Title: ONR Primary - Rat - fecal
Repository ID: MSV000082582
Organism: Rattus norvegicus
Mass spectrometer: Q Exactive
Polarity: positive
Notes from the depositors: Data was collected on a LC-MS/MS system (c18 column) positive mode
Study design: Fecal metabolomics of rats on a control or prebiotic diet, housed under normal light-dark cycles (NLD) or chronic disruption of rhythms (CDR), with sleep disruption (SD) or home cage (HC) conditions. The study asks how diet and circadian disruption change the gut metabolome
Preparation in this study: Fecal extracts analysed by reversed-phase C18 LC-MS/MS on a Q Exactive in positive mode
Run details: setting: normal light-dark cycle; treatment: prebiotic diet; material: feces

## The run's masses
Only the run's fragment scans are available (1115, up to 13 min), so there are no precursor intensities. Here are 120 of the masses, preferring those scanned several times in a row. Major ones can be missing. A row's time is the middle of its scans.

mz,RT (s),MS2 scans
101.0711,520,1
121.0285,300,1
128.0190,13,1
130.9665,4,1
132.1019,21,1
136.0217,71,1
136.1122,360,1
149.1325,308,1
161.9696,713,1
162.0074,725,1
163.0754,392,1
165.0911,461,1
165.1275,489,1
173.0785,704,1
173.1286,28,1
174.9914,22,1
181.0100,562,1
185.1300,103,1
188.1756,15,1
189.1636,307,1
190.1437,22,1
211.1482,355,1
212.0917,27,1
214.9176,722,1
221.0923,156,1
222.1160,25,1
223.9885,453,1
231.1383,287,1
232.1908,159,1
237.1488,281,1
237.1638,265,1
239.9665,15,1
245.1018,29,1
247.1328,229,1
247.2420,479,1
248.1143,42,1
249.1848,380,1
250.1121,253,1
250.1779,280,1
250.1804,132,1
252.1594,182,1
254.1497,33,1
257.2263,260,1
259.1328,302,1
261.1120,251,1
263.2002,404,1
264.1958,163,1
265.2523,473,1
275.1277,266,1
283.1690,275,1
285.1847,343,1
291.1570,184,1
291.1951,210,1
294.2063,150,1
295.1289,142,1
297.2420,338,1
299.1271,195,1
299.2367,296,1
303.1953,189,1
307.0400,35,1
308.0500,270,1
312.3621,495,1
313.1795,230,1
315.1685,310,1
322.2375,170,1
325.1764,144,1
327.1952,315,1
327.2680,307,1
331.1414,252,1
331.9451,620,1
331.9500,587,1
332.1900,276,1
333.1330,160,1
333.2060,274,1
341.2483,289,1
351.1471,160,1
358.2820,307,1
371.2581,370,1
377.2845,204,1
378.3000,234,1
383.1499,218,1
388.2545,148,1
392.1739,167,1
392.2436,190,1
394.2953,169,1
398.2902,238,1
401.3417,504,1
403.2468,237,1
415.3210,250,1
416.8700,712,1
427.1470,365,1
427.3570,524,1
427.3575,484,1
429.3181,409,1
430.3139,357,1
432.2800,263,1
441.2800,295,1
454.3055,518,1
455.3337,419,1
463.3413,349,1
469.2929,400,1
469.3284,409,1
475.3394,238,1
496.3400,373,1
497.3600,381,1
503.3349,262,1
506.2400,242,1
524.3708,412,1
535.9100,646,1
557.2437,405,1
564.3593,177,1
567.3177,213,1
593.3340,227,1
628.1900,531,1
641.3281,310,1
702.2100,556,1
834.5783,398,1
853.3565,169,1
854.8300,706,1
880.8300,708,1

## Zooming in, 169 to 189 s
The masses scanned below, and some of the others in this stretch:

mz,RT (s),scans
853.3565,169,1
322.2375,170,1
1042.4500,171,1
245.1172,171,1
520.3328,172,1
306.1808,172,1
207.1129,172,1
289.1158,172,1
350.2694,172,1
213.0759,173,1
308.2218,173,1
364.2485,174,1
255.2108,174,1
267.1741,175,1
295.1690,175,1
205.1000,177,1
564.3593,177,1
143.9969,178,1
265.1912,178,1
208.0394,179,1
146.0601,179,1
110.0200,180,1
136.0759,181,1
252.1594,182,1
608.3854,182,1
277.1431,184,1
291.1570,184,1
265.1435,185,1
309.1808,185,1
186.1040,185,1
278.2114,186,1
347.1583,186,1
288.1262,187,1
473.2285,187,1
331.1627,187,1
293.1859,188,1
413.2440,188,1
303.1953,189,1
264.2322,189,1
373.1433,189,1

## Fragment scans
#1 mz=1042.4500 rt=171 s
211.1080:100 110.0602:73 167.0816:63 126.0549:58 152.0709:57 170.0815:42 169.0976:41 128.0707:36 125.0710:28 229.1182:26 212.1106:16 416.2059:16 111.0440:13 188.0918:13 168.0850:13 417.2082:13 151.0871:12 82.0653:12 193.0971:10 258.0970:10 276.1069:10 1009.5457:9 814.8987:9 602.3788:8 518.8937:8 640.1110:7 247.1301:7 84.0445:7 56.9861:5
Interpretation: Low-mass fragments fit 170.0815 C8H12NO3+, 169.0976 C8H13N2O2+, 167.0816 C8H11N2O2+, 152.0709 C8H10NO2+, 151.0871 C8H11N2O+, 128.0707 C6H10NO2+, 126.0549 C6H8NO2+, 125.0710 C6H9N2O+, 111.0440 C6H7O2+, 110.0602 C6H8NO+, 84.0445 C4H6NO+, 82.0653 C5H8N+.

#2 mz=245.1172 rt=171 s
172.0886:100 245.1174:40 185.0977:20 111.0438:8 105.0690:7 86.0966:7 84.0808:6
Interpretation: C15H17O3+; most likely C15H16O3 as [M+H]+. No structure assigned. Estimated probability 0.87.
Peak assignments: 245.1174: precursor; 172.0886: C12H12O+•; 111.0438: C6H7O2+

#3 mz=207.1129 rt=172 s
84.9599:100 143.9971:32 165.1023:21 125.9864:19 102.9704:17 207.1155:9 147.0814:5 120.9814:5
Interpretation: Probably not a sample metabolite as such: calcium adduct ion, CaC5H19N4O2+. Estimated probability 0.59.

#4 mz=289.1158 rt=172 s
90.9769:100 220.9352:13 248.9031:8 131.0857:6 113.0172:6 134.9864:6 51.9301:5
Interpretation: Composition C13H18N2NaO4+; not identified further. This ion alone may not settle the call.

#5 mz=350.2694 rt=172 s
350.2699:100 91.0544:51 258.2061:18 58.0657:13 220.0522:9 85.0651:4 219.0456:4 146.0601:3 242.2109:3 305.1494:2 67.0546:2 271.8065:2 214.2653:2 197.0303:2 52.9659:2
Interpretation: C21H36NO3+; most likely C21H36NO3 as [M]+. No structure assigned. Estimated probability 0.81.
Possible structures for C21H36NO3 [M]+ (probability): C[N+](C)(CCCCCCCCCCC(O)C(=O)O)Cc1ccccc1 (in silico), p=22%; not listed, p=78%
Peak assignments: 350.2699: precursor; 258.2061: C14H28NO3+; 242.2109: C14H28NO2+; 146.0601: C9H8NO+; 91.0544: C7H7+; 85.0651: C5H9O+; 67.0546: C5H7+; 58.0657: C3H8N+

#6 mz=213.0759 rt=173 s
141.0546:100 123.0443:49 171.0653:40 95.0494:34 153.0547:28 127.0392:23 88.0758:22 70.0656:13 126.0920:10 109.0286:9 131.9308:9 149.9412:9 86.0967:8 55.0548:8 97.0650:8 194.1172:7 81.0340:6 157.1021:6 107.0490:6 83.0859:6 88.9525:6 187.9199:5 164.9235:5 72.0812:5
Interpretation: Mass differences fit C2H2O to 171.0653, C2H4O2 to 153.0547. Low-mass fragments fit 153.0547 C8H9O3+, 141.0546 C7H9O3+, 127.0392 C6H7O3+, 123.0443 C7H7O2+, 109.0286 C6H5O2+, 97.0650 C6H9O+, 95.0494 C6H7O+, 83.0859 C6H11+, 81.0340 C5H5O+, 70.0656 C4H8N+, 55.0548 C4H7+.

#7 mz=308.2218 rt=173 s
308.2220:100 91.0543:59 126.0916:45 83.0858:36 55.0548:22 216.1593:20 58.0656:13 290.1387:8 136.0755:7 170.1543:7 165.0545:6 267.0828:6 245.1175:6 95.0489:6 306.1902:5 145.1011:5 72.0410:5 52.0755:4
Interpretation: Composition C18H30NO3+; not identified further. Estimated probability 0.97.
Possible structures for C18H29NO3 [M+H]+ (probability): CCCCCCCCCNC(Cc1ccc(O)cc1)C(=O)O, p=6%; CCCCCCCC(C)NC(Cc1ccc(O)cc1)C(=O)O, p=4%; not listed, p=90%
Peak assignments: 308.2220: precursor; 216.1593: C11H22NO3+; 170.1543: C10H20NO+; 165.0545: C9H9O3+; 145.1011: C11H13+; 136.0755: C8H10NO+; 126.0916: C7H12NO+; 95.0489: C6H7O+; 91.0543: C7H7+; 83.0858: C6H11+; 58.0656: C3H8N+; 55.0548: C4H7+

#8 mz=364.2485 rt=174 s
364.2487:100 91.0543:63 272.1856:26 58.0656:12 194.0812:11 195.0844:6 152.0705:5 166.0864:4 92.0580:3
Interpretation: Composition C21H34NO4+; not identified further. Estimated probability 0.92.
Peak assignments: 364.2487: precursor; 272.1856: C14H26NO4+; 194.0812: C10H12NO3+; 166.0864: C9H12NO2+; 152.0705: C8H10NO2+; 91.0543: C7H7+; 58.0656: C3H8N+

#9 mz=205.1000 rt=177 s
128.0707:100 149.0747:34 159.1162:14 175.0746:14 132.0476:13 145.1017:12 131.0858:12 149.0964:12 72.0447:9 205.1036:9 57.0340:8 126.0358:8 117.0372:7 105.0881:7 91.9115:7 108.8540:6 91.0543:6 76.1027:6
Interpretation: C8H17N2O2S+; most likely C8H16N2O2S as [M+H]+. No structure assigned. Estimated probability 0.88. Likely class: Carboxylic acids and derivatives. A better scan would help confirm this.
Peak assignments: 149.0747: C5H13N2OS+; 132.0476: C5H10NOS+; 128.0707: C6H10NO2+; 117.0372: C5H9OS+; 91.0543: C7H7+; 72.0447: C3H6NO+; 57.0340: C3H5O+

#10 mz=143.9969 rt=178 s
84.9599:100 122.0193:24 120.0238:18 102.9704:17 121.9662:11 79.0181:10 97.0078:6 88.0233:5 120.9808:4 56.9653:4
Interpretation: Likely inorganic or metal-containing ion. A better scan would help confirm this. Estimated probability 0.78.

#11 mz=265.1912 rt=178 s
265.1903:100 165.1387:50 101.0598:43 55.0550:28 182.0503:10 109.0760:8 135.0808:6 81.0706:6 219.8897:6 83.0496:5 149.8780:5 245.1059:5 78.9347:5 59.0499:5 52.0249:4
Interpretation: Best ion formula, uncertain: C15H25N2O2+. Estimated probability 0.63.
Peak assignments: 265.1903: precursor; 165.1387: C10H17N2+; 135.0808: C9H11O+; 109.0760: C6H9N2+; 101.0598: C5H9O2+; 83.0496: C5H7O+; 81.0706: C6H9+; 59.0499: C3H7O+; 55.0550: C4H7+

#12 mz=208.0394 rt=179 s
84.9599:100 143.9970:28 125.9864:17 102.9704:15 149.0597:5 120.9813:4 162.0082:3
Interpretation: Probably not a sample metabolite as such: calcium adduct ion, CaC7H10N3O2+. Estimated probability 0.80.

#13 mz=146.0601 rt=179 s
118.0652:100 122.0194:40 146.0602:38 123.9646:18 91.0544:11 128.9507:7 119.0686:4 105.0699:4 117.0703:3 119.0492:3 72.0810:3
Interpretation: Composition C9H8NO+; not identified further. Estimated probability 1.00. Likely class: Indoles and derivatives.
Peak assignments: 146.0602: precursor; 118.0652: C8H8N+; 91.0544: C7H7+

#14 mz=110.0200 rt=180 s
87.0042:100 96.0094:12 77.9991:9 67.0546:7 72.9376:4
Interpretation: Likely inorganic or metal-containing ion. A better scan would help confirm this. Estimated probability 0.90.

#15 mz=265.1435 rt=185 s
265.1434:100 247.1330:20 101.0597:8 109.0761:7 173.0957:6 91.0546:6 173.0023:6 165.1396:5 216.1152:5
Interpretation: Composition C15H21O4+; not identified further. Estimated probability 0.99.
Possible structures for C15H20O4 [M+H]+ (probability): Gamma-CEHC, Cc1c(O)cc2c(c1C)OC(C)(CCC(=O)O)CC2, p=11%; not listed, p=89%
Peak assignments: 265.1434: precursor; 247.1330: C15H19O3+; 216.1152: C14H16O2+•; 173.0957: C12H13O+; 101.0597: C5H9O2+; 91.0546: C7H7+

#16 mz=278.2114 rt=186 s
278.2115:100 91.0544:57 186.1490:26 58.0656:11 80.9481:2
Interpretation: C17H28NO2+; most likely C17H28NO2 as [M]+. No structure assigned. Estimated probability 0.91. Likely class: Benzene and substituted derivatives.
Possible structures for C17H28NO2 [M]+ (probability): C[N+](C)(CCCCCCCC(=O)O)Cc1ccccc1 (in silico), p=24%; not listed, p=76%
Peak assignments: 278.2115: precursor; 186.1490: C10H20NO2+; 91.0544: C7H7+; 58.0656: C3H8N+

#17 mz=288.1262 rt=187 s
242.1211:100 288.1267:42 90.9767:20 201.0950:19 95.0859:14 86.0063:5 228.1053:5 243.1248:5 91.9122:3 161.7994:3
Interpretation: Composition C13H22NO4S+; not identified further. Estimated probability 0.91. Likely class: Carboxylic acids and derivatives.
Peak assignments: 288.1267: precursor; 242.1211: C12H20NO2S+; 228.1053: C11H18NO2S+; 201.0950: C10H17O2S+; 95.0859: C7H11+; 86.0063: C3H4NS+

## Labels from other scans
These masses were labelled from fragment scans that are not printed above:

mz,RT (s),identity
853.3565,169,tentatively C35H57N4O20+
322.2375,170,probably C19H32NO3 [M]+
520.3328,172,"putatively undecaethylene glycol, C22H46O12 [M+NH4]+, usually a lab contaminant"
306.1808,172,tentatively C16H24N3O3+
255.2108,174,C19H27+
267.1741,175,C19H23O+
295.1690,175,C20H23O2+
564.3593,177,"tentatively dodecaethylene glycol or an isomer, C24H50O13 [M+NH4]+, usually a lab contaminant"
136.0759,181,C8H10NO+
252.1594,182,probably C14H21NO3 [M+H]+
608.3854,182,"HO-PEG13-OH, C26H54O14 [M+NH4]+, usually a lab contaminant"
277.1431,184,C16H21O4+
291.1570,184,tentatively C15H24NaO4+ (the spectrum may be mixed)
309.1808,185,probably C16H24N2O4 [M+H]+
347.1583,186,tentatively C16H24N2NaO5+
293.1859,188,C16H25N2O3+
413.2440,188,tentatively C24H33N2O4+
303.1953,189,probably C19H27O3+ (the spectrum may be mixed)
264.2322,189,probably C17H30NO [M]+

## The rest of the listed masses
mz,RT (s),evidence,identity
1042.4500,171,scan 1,unknown
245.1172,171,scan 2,probably C15H16O3 [M+H]+
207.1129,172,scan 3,probably a calcium adduct ion
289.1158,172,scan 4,probably C13H18N2NaO4+
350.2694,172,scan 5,probably C21H36NO3 [M]+
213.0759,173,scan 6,unknown
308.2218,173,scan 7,C18H30NO3+
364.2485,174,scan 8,C21H34NO4+
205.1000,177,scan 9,probably C8H16N2O2S [M+H]+
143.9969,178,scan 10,probably an inorganic or metal-containing ion
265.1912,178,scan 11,tentatively C15H25N2O2+
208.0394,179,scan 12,probably a calcium adduct ion
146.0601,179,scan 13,C9H8NO+
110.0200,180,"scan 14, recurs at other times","probably an inorganic or metal-containing ion (perhaps background, or a peak's tail)"
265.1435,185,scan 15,C15H21O4+
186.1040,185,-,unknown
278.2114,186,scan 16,probably C17H28NO2 [M]+
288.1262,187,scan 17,C13H22NO4S+
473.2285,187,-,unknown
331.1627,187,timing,probably [M+Na]+ of the molecule that gives 309.1808 (C16H24N2O4)
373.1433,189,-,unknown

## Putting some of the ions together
- At 185 s, 2 masses probably come from one molecule, C16H24N2O4: 309.1808 [M+H]+ and 331.1627 [M+Na]+.